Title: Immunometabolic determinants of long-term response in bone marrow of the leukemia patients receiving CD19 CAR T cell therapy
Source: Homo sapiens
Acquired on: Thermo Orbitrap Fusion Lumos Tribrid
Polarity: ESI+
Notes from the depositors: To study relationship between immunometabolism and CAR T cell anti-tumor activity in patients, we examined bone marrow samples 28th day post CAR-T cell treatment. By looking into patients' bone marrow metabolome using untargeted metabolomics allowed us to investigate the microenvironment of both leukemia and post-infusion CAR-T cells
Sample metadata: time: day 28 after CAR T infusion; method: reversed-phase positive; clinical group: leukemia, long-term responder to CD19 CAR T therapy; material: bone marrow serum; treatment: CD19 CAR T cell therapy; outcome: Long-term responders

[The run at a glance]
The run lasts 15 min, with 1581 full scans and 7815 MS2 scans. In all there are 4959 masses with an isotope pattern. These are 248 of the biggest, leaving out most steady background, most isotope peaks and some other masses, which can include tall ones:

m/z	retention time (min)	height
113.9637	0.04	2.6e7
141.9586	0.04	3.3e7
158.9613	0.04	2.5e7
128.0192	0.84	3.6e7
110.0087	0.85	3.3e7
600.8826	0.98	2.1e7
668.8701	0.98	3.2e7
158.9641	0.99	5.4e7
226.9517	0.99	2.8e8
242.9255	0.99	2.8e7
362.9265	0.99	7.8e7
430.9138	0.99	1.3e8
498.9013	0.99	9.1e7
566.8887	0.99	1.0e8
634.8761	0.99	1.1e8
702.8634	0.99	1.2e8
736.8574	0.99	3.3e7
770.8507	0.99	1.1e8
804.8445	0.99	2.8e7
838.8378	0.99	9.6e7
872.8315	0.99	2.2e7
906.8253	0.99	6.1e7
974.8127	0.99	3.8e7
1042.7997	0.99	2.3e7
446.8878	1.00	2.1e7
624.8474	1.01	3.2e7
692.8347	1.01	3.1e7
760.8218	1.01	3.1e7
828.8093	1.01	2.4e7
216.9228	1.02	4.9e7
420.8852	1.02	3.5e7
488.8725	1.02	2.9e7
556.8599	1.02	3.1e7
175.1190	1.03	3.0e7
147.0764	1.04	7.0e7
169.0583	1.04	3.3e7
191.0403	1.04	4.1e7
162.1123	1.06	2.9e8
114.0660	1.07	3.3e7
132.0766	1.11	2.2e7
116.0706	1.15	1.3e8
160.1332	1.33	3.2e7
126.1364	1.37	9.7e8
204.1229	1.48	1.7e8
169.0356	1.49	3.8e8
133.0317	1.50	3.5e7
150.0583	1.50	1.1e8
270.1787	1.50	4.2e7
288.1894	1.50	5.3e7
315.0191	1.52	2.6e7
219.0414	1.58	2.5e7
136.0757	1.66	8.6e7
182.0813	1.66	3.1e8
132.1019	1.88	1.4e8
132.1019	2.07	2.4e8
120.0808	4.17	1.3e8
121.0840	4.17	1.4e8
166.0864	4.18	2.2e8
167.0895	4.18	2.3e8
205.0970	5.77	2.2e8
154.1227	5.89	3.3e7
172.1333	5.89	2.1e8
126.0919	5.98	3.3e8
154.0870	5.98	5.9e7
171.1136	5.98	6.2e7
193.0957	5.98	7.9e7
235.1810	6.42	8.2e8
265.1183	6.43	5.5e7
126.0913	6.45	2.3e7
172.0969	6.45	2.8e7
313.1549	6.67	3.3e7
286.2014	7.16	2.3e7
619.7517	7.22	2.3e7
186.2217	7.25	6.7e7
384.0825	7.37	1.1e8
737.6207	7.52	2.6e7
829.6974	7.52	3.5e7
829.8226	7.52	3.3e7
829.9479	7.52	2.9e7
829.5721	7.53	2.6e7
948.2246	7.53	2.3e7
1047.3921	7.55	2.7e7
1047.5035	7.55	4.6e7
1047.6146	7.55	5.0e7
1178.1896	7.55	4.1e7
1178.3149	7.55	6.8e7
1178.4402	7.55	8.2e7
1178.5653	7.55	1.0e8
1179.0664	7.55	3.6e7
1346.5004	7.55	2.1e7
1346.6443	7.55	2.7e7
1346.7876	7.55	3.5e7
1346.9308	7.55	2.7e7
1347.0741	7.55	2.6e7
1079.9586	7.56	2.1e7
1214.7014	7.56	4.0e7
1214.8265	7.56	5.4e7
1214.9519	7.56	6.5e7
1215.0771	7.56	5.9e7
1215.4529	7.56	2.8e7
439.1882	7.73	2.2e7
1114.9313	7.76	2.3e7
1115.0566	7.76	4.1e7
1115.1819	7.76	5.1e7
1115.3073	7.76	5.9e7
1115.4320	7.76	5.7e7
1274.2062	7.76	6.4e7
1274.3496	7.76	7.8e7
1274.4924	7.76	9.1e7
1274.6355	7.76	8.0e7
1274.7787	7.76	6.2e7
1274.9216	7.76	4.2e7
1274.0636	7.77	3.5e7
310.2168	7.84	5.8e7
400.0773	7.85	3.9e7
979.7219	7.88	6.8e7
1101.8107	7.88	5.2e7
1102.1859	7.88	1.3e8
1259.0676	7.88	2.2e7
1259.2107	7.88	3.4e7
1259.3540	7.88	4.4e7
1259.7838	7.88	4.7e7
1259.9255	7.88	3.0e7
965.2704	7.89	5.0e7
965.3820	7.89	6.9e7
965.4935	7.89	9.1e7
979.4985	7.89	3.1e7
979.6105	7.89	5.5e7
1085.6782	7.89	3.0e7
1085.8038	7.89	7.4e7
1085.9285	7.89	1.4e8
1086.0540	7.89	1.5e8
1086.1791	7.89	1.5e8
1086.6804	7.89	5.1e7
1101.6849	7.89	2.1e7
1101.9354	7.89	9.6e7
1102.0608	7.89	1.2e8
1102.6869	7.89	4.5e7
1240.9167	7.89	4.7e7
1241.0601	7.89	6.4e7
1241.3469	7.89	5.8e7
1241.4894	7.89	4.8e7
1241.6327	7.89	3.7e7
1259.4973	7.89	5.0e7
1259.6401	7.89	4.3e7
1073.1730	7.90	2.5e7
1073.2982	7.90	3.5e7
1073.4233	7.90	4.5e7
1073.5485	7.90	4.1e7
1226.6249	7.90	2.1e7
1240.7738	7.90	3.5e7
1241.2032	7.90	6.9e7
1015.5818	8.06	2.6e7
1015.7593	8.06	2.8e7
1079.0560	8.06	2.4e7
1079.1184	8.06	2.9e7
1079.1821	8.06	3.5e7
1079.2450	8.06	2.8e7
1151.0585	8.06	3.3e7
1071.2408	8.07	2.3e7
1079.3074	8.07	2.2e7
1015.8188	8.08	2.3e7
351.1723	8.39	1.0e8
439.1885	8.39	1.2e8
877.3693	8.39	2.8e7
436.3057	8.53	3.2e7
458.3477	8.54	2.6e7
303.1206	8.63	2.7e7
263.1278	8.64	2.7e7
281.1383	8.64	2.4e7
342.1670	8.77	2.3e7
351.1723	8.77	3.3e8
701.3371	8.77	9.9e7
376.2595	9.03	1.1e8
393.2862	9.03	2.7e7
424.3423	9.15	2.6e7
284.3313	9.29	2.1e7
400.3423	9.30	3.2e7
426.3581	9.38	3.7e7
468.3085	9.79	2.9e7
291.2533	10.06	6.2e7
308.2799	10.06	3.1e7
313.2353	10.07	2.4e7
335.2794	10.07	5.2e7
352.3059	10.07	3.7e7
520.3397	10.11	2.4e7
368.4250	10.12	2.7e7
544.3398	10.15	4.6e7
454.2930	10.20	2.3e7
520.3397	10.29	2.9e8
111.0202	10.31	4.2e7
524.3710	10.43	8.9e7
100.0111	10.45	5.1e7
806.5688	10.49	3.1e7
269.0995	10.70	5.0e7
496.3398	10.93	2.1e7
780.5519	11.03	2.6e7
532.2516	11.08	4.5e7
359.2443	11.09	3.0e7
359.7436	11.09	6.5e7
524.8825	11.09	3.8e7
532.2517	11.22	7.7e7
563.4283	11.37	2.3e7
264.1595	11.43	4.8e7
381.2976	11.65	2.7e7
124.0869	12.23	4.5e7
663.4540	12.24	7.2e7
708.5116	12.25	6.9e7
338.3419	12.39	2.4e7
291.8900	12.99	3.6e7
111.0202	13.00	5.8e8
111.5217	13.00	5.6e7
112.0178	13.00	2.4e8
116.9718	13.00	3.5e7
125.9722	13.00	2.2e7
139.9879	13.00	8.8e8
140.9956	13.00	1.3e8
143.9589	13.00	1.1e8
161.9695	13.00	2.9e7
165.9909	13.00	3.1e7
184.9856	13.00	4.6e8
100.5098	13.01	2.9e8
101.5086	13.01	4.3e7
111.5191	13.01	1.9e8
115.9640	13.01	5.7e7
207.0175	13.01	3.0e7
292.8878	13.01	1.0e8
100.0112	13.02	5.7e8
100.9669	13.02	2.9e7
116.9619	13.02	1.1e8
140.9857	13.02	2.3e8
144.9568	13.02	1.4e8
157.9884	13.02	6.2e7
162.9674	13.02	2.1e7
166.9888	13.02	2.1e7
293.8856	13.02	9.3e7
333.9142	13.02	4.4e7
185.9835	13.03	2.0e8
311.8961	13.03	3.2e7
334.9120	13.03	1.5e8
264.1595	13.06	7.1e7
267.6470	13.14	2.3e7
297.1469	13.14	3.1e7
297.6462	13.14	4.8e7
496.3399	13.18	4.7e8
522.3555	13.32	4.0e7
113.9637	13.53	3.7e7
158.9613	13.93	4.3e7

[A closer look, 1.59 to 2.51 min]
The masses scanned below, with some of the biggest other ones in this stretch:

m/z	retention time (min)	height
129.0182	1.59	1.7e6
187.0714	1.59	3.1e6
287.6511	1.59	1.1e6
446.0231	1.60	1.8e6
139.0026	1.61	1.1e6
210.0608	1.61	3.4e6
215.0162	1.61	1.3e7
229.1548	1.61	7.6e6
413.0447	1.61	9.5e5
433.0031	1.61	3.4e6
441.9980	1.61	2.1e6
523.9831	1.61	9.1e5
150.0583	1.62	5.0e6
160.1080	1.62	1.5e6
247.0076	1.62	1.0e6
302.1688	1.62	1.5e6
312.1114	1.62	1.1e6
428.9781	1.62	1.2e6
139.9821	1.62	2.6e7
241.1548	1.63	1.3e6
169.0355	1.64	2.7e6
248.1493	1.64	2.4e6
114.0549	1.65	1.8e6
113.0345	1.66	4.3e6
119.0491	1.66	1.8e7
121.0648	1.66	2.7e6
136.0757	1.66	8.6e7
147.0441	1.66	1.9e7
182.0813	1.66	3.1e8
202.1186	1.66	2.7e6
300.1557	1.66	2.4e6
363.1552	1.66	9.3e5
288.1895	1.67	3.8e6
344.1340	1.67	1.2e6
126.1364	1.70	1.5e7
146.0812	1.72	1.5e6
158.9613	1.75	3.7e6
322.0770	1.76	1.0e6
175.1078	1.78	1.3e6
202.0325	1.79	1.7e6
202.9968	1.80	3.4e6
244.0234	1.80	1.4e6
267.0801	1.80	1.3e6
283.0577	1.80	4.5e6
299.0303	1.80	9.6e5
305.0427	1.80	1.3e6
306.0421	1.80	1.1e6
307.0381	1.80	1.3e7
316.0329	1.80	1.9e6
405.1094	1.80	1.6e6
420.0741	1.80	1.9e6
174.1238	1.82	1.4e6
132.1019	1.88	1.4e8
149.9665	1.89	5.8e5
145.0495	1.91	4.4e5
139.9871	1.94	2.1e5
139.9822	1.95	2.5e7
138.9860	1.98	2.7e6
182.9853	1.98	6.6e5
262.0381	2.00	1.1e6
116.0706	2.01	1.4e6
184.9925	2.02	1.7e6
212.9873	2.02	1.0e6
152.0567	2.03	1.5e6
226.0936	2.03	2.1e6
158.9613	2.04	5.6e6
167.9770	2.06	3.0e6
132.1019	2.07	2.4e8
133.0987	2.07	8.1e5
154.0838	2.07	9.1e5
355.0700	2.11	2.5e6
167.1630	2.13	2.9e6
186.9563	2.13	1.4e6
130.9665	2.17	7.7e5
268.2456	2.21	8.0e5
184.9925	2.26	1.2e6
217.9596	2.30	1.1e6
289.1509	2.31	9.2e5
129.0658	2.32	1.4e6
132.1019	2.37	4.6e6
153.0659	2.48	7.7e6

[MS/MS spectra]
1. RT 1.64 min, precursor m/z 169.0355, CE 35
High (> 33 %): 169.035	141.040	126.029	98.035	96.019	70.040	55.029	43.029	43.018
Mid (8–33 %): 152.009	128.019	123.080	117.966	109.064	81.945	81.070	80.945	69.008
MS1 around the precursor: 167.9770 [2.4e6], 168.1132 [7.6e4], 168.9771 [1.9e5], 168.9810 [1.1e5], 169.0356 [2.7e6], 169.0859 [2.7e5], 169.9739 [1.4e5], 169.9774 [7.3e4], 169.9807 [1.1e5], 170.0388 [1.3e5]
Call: Assigned product ions: 141.040 C4H5N4O2+, 96.019 C3H2N3O+, 55.029 C2H3N2+. Likely Uric acid, O=c1[nH]c(=O)c2[nH]c(O)nc2[nH]1 (C5H4N4O3, [M+H]+). (p = 0.71).
Chance of each structure for C5H4N4O3 [M+H]+:
- Uric acid, O=c1[nH]c(=O)c2[nH]c(O)nc2[nH]1: 0.71
- 2,4-dihydro-1H-pyrazolo[4,3-d]pyrimidine-3,5,7-trione, O=c1[nH]c(=O)c2[nH][nH]c(=O)c2[nH]1: 0.06
- none of these: 0.23

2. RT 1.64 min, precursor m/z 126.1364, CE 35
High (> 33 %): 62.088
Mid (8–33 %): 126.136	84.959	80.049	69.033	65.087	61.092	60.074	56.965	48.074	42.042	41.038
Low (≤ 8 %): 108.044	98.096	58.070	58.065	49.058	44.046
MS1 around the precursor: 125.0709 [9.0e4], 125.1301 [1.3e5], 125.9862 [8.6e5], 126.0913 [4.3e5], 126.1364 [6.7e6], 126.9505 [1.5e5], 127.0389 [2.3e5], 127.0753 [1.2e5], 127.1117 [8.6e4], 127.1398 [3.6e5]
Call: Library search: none. No formula scored well.

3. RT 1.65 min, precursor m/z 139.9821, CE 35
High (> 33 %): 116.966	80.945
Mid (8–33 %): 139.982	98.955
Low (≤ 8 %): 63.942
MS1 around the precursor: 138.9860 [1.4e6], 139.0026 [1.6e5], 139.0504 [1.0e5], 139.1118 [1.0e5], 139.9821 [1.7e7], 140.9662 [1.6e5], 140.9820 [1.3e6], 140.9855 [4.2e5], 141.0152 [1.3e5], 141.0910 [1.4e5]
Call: Reads as inorganic or metal-containing ion. (p = 0.80)

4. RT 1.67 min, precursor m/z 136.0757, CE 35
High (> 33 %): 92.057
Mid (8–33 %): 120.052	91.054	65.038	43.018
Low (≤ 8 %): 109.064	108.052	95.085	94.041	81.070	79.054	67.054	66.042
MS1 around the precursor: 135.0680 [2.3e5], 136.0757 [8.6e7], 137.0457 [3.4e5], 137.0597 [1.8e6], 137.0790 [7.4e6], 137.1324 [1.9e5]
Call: Fragment formulas: 91.054 C7H7+, 65.038 C5H5+, 43.018 C2H3O+. The ion is C8H10NO+. Possibly formed in the source. Some main peaks are unassigned, so the spectrum may be mixed.

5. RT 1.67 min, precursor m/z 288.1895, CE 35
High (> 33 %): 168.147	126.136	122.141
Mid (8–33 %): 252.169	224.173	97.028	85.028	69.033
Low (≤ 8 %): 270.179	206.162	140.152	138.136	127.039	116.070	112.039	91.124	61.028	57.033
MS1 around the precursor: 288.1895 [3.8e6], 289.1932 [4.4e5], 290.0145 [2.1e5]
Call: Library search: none. No formula scored well. Neutral losses: CH2O2 + H2O to 224.173, C6H10O5 to 126.136. Fragments with one fitting formula: 127.039 C6H7O3+, 85.028 C4H5O2+, 69.033 C4H5O+, 61.028 C2H5O2+.

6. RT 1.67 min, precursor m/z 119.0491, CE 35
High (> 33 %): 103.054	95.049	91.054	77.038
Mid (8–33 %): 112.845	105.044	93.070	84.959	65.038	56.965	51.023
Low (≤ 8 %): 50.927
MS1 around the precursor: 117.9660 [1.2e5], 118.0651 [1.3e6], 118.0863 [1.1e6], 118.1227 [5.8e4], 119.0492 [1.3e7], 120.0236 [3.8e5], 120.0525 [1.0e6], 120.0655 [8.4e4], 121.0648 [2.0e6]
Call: The ion is C8H7O+.

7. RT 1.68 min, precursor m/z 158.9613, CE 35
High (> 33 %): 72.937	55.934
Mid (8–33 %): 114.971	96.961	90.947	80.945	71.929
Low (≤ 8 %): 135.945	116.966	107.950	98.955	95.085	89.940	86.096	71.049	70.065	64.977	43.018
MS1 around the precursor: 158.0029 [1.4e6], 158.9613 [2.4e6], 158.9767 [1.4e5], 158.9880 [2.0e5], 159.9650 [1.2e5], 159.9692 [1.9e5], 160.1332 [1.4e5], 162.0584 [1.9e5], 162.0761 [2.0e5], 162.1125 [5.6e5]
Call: Reads as salt cluster ion. (p = 0.80)

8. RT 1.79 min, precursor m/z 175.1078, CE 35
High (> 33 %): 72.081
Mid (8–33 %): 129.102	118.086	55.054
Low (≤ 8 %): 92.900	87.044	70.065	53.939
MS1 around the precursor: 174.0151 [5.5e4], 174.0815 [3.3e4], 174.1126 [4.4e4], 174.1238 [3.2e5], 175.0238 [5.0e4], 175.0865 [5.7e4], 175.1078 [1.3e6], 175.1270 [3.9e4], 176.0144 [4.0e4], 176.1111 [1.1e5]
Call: Fragments: 129.102 C6H13N2O+, 118.086 C5H12NO2+, 72.081 C4H10N+, 55.054 C4H7+. [M+H]+ of C7H14N2O3; a weak lead is Gly-Val, CC(C)C(NC(=O)CN)C(=O)O or something close to it. (p = 0.56) Likely class: Carboxylic acids and derivatives.

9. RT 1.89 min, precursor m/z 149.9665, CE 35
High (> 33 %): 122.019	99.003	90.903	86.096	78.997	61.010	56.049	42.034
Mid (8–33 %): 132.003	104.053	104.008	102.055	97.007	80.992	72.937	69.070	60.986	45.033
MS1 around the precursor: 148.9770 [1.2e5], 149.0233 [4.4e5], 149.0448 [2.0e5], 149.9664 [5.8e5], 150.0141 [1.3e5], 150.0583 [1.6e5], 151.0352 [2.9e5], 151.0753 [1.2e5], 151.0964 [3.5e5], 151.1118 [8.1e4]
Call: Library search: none. No formula scored well.

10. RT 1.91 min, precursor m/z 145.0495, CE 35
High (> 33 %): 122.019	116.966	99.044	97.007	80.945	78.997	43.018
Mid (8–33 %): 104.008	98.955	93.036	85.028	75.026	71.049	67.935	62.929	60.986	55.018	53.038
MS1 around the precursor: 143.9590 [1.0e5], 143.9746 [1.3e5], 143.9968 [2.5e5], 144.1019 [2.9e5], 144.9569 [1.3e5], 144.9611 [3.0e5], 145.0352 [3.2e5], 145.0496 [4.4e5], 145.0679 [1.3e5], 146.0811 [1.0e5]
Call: Assigned product ions: 99.044 C5H7O2+, 85.028 C4H5O2+, 71.049 C4H7O+, 43.018 C2H3O+. The ion is C6H9O4+. Some main peaks are unassigned, so the spectrum may be mixed. The spectrum may be mixed.

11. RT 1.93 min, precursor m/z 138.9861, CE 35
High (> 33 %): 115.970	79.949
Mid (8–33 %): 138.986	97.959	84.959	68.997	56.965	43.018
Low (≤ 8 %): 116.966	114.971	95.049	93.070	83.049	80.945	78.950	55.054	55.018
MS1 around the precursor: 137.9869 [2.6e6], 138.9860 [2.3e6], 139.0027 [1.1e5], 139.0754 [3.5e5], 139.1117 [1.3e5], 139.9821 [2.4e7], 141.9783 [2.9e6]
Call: Reads as inorganic or metal-containing ion. (p = 0.80)

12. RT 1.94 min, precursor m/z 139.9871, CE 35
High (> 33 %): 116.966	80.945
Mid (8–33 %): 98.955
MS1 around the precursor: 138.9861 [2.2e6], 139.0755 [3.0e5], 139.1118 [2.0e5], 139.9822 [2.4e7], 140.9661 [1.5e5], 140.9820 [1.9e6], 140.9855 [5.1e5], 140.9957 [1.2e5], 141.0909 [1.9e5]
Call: Reads as inorganic or metal-containing ion. (p = 0.80) The spectrum may be mixed.

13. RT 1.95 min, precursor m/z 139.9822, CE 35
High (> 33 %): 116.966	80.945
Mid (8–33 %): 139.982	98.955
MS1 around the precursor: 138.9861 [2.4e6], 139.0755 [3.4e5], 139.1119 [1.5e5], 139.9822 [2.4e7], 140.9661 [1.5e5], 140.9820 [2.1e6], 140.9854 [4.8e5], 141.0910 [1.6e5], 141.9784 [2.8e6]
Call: Reads as inorganic or metal-containing ion. (p = 0.80)

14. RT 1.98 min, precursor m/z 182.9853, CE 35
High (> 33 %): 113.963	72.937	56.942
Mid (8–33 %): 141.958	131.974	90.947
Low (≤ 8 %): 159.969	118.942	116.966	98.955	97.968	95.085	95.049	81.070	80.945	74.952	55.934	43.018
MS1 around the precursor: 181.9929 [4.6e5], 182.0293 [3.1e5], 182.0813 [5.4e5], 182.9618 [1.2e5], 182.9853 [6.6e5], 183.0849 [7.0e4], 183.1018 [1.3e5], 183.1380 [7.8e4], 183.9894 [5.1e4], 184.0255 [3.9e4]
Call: Reads as inorganic or metal-containing ion. This scan alone may not settle the call. (p = 0.78)

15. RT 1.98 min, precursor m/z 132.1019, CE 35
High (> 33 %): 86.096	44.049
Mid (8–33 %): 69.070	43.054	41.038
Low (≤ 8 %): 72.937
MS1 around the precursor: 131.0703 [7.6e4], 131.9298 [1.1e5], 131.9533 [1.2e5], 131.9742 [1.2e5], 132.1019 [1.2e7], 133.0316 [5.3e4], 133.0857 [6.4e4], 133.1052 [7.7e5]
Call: Neutral losses: CH2O2 (formic acid (or H2O + CO)) to 86.096, C4H8O2 (C4H8O2) to 44.049. Characteristic ions: 86.096 leucine/isoleucine immonium. [M+H]+ of C6H13NO2. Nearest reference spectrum Leucine, CC(C)CC(N)C(=O)O; the fit is partial, so an isomer is as likely. The isomer Norleucine (CCCCC(N)C(=O)O) fits about as well. (Organic acids and derivatives > Carboxylic acids and derivatives)

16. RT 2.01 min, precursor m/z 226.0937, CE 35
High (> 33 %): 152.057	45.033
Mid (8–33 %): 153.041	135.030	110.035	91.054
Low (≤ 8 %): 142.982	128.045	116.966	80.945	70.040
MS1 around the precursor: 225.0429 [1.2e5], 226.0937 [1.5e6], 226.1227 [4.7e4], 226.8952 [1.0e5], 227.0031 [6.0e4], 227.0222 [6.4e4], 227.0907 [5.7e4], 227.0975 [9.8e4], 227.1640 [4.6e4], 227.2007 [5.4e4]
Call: Fragment formulas: 152.057 C5H6N5O+, 135.030 C5H3N4O+, 45.033 C2H5O+. [M+H]+ of C8H11N5O3; a weak lead is Acyclovir, Nc1nc(O)c2ncn(COCCO)c2n1 or something close to it. (p = 0.67). Likely class: Imidazopyrimidines.
Chance of each structure for C8H11N5O3 [M+H]+:
- Acyclovir, Nc1nc(O)c2ncn(COCCO)c2n1: 0.38
- 2-amino-7-(2-hydroxyethoxymethyl)-1H-purin-6-one, Nc1nc2ncn(COCCO)c2c(=O)[nH]1: 0.05
- Nc1nc2nn(COCCO)cc2c(=O)[nH]1: 0.05
- 6-amino-7-(2-hydroxyethoxymethyl)-1H-purin-2-one, Nc1[nH]c(=O)nc2ncn(COCCO)c12: 0.05
- 2-amino-9-[2-(hydroxymethoxy)ethyl]-1H-purin-6-one, Nc1nc2c(ncn2CCOCO)c(=O)[nH]1: 0.04
- none of these: 0.43

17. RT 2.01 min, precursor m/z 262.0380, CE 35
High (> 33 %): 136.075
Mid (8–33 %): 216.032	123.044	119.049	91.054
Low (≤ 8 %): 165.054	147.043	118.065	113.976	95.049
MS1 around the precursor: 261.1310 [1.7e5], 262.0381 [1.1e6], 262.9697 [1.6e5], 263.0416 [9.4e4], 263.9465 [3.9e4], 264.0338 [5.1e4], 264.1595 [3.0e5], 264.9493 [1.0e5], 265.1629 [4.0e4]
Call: Peaks explained: 216.032 C8H10NO4S+, 136.075 C8H10NO+, 123.044 C7H7O2+, 119.049 C8H7O+, 95.049 C6H7O+, 91.054 C7H7+. Likely tyrosine O-sulfate, NC(Cc1ccc(OS(=O)(=O)O)cc1)C(=O)O (C9H11NO6S, [M+H]+). (p = 0.75). Likely class: Carboxylic acids and derivatives.
Chance of each structure for C9H11NO6S [M+H]+:
- tyrosine O-sulfate, NC(Cc1ccc(OS(=O)(=O)O)cc1)C(=O)O: 0.75
- none of these: 0.25

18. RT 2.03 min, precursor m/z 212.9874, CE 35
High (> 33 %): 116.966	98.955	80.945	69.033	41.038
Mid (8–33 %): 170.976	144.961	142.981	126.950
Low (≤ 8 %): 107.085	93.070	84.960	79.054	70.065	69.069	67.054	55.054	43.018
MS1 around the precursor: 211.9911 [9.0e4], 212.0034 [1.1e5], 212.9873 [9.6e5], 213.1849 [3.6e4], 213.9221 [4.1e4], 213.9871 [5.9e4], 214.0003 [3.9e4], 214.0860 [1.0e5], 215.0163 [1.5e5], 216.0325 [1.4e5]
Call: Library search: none. No formula scored well. Neutral losses: C2H2O to 170.976, C5H8O4 to 80.945.

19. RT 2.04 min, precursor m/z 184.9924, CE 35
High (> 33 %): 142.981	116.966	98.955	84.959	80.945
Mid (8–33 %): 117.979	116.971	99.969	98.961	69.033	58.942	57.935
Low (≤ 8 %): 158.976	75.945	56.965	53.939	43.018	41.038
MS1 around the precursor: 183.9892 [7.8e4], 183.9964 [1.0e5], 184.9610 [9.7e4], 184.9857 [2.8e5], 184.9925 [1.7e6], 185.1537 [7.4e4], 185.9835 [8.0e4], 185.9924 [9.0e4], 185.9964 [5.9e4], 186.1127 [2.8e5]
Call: Reads as inorganic or metal-containing ion. (p = 0.80)

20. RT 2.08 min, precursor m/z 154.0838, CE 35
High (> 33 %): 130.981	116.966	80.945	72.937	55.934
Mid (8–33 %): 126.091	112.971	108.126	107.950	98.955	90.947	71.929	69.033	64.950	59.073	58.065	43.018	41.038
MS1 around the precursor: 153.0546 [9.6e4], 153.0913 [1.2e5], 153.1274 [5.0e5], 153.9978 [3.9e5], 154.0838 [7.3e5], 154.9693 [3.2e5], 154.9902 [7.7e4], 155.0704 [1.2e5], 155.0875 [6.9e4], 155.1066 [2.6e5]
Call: Elutes with scan 15, and the two masses fit one molecule, C6H13NO2, as [M+H]+ there and [M+Na]+ here. That would make the ion C6H13NNaO2+.

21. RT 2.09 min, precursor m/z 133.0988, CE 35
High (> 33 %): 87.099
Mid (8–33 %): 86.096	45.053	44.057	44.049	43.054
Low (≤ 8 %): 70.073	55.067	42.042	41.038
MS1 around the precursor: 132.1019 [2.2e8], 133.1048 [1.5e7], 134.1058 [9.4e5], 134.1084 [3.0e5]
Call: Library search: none. No formula scored well. Fragments with one fitting formula: 86.096 C5H12N+, 44.049 C2H6N+, 43.054 C3H7+, 41.038 C3H5+. The spectrum may be mixed.

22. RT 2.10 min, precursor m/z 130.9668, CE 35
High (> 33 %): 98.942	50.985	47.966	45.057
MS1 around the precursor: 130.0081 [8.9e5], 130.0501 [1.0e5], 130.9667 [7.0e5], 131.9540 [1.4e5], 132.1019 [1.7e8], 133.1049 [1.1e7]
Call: Reads as inorganic or metal-containing ion. (p = 0.65)

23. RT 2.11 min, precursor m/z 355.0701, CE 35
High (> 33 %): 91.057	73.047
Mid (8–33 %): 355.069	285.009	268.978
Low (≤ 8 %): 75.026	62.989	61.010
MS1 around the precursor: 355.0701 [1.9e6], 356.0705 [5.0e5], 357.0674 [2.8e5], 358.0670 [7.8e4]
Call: Reads as siloxane background ion. (p = 0.95)

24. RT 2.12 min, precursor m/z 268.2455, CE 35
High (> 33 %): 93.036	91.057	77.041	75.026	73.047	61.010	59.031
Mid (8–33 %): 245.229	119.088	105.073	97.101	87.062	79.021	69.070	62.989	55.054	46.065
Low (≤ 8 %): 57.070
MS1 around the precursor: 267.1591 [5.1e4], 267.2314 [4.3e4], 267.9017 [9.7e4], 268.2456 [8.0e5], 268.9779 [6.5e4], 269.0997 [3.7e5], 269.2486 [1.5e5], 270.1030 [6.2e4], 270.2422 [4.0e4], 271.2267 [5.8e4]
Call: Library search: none. No formula scored well. Fragments with one fitting formula: 57.070 C4H9+, 55.054 C4H7+, 46.065 C2H8N+.

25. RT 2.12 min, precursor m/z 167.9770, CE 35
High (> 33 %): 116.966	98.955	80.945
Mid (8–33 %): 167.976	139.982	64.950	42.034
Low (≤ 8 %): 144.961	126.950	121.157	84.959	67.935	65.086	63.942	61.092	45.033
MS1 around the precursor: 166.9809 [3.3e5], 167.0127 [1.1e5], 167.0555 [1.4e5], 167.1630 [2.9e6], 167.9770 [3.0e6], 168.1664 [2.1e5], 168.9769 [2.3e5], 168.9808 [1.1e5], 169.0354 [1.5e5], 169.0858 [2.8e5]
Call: Reads as inorganic or metal-containing ion. (p = 0.80)

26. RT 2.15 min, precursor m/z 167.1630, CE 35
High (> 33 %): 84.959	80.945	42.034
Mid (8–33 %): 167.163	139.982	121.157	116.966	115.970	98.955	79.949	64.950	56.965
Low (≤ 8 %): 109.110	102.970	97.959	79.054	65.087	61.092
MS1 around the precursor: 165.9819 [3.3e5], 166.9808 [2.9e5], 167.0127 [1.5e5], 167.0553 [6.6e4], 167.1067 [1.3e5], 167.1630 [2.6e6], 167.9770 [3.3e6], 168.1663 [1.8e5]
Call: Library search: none. No formula scored well. Neutral losses: CH2O2 to 121.157.

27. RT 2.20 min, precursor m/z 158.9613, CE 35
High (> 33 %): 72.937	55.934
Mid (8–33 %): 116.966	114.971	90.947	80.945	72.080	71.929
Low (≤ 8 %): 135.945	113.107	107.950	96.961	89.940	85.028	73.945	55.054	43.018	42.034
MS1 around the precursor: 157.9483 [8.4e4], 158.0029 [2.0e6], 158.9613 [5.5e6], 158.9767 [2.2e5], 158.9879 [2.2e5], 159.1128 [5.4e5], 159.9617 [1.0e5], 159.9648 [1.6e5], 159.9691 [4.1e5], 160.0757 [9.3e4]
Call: Reads as salt cluster ion. (p = 0.80)

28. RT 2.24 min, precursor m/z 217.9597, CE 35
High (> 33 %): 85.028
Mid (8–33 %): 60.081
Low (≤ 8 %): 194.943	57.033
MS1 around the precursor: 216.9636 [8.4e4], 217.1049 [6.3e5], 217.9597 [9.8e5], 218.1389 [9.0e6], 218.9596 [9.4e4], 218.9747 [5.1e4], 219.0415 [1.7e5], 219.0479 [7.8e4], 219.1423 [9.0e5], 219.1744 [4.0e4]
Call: Reads as salt cluster ion (C4H7NO3NaK2+). This scan alone may not settle the call. (p = 0.95) The spectrum may be mixed.

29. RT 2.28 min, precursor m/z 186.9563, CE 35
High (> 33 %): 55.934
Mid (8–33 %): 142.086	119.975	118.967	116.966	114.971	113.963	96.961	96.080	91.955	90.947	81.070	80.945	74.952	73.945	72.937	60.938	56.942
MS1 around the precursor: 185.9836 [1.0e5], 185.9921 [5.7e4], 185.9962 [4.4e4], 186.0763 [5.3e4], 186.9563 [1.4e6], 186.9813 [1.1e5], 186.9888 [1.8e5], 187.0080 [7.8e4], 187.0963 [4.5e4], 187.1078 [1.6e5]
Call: Reads as inorganic or metal-containing ion. (p = 0.80)

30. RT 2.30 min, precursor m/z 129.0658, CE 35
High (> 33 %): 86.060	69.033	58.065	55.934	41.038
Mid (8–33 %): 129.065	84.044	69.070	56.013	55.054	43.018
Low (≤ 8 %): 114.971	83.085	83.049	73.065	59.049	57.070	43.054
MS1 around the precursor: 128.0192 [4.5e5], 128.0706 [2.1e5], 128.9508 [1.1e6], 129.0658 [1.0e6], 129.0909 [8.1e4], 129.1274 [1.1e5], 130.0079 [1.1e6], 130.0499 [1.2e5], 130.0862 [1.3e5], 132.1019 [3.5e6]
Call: Assigned product ions: 69.033 C4H5O+, 41.038 C3H5+. Tentatively 5,6-dihydro thymine, CC1CNC(=O)NC1=O (C5H8N2O2, [M+H]+). (p = 0.56) Likely class: Diazines. The spectrum may be mixed.
Chance of each structure for C5H8N2O2 [M+H]+:
- 5,6-dihydro thymine, CC1CNC(=O)NC1=O: 0.56
- 4-methyldiazinane-3,6-dione, CC1CC(=O)NNC1=O: 0.05
- CC1COC(N)=NC1=O (in silico): 0.04
- none of these: 0.35

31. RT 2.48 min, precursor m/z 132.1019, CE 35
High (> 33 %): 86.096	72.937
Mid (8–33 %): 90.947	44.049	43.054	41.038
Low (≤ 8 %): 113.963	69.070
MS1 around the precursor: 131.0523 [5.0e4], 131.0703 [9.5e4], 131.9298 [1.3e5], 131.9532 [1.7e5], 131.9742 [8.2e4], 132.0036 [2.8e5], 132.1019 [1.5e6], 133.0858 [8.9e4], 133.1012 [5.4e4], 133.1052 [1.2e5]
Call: Fragments: 86.096 C5H12N+, 44.049 C2H6N+. C6H13NO2, [M+H]+: Leucine or an isomer (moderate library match). CC(C)CC(N)C(=O)O The isomer Norleucine (CCCCC(N)C(=O)O) fits about as well. (Organic acids and derivatives > Carboxylic acids and derivatives)

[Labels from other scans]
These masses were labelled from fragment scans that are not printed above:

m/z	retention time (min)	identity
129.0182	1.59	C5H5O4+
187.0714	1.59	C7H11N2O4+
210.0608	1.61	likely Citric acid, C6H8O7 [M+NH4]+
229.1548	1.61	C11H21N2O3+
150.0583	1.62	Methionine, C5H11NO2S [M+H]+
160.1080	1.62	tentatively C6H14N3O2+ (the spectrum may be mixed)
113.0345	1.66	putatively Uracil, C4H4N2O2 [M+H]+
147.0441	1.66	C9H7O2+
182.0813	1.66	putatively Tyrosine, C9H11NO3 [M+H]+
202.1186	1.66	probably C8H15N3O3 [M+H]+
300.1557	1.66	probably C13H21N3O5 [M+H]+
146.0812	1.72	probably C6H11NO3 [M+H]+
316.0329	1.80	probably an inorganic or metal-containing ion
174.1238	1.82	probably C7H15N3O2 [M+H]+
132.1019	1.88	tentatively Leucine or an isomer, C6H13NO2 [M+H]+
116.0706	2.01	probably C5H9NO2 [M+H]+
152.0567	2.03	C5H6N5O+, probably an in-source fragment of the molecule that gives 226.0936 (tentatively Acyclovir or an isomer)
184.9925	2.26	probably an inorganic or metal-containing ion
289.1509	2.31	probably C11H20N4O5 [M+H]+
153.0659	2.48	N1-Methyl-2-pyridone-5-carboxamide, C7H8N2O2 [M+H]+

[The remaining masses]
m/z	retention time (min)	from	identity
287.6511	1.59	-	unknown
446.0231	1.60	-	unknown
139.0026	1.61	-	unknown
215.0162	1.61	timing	probably [M+Na]+ of the molecule that gives 210.0608 (likely Citric acid)
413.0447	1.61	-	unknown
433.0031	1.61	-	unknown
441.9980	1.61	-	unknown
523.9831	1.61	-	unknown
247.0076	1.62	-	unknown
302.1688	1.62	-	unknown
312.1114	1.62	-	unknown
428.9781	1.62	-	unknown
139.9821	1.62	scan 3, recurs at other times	probably an inorganic or metal-containing ion (perhaps background, or a peak's tail)
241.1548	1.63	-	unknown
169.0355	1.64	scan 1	likely Uric acid, C5H4N4O3 [M+H]+
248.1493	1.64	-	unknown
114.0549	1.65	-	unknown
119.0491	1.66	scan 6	probably C8H7O+
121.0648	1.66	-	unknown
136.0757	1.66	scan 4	probably C8H10NO+ (the spectrum may be mixed)
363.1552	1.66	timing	probably [2M+H]+ of the molecule that gives 182.0813 (putatively Tyrosine)
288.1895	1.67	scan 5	unknown
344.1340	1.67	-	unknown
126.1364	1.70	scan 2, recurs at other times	unknown (perhaps background, or a peak's tail)
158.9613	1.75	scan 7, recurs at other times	probably a salt cluster ion (perhaps background, or a peak's tail)
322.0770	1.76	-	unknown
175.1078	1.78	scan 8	tentatively Gly-Val or an isomer, C7H14N2O3 [M+H]+
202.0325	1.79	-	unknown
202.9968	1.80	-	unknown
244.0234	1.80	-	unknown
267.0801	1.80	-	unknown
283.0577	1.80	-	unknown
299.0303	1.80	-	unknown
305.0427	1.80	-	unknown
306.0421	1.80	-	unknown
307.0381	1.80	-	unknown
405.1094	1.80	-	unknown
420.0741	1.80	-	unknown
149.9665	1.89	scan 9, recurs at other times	unknown (perhaps background, or a peak's tail)
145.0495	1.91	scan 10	probably C6H9O4+ (the spectrum may be mixed)
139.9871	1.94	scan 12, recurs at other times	probably an inorganic or metal-containing ion (perhaps background, or a peak's tail)
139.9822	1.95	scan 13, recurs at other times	probably an inorganic or metal-containing ion (perhaps background, or a peak's tail)
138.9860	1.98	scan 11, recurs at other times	probably an inorganic or metal-containing ion (perhaps background, or a peak's tail)
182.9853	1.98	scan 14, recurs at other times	probably an inorganic or metal-containing ion (perhaps background, or a peak's tail)
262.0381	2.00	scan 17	likely tyrosine O-sulfate, C9H11NO6S [M+H]+
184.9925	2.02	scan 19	probably an inorganic or metal-containing ion
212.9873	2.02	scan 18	unknown
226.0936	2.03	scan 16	tentatively Acyclovir or an isomer, C8H11N5O3 [M+H]+
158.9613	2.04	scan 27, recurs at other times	probably a salt cluster ion (perhaps background, or a peak's tail)
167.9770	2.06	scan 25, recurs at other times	probably an inorganic or metal-containing ion (perhaps background, or a peak's tail)
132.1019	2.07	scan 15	tentatively Leucine or an isomer, C6H13NO2 [M+H]+
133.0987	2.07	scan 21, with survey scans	probably an isotope peak of 132.1019
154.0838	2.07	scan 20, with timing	probably [M+Na]+ of the molecule that gives 132.1019 (tentatively Leucine or an isomer)
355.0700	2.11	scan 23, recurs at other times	probably a siloxane background ion (perhaps background, or a peak's tail)
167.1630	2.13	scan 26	unknown
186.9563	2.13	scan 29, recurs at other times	probably an inorganic or metal-containing ion (perhaps background, or a peak's tail)
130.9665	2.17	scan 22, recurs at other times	probably an inorganic or metal-containing ion (perhaps background, or a peak's tail)
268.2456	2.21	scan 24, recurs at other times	unknown (perhaps background, or a peak's tail)
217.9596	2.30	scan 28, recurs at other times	probably a salt cluster ion (perhaps background, or a peak's tail)
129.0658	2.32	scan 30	tentatively 5,6-dihydro thymine, C5H8N2O2 [M+H]+ (the spectrum may be mixed)
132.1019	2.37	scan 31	tentatively Leucine or an isomer, C6H13NO2 [M+H]+

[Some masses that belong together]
- At 1.61 min, 2 masses probably come from one molecule, likely Citric acid (C6H8O7): 210.0608 [M+NH4]+ and 215.0162 [M+Na]+.
- At 1.66 min, 2 masses probably come from one molecule, putatively Tyrosine (C9H11NO3): 182.0813 [M+H]+ and 363.1552 [2M+H]+.
- At 2.03 min, 2 masses probably come from one molecule, tentatively Acyclovir or an isomer (C8H11N5O3): 226.0936 [M+H]+ and 152.0567 fragment.
- At 2.07 min, 2 masses probably come from one molecule, tentatively Leucine or an isomer (C6H13NO2): 132.1019 [M+H]+ and 154.0838 [M+Na]+.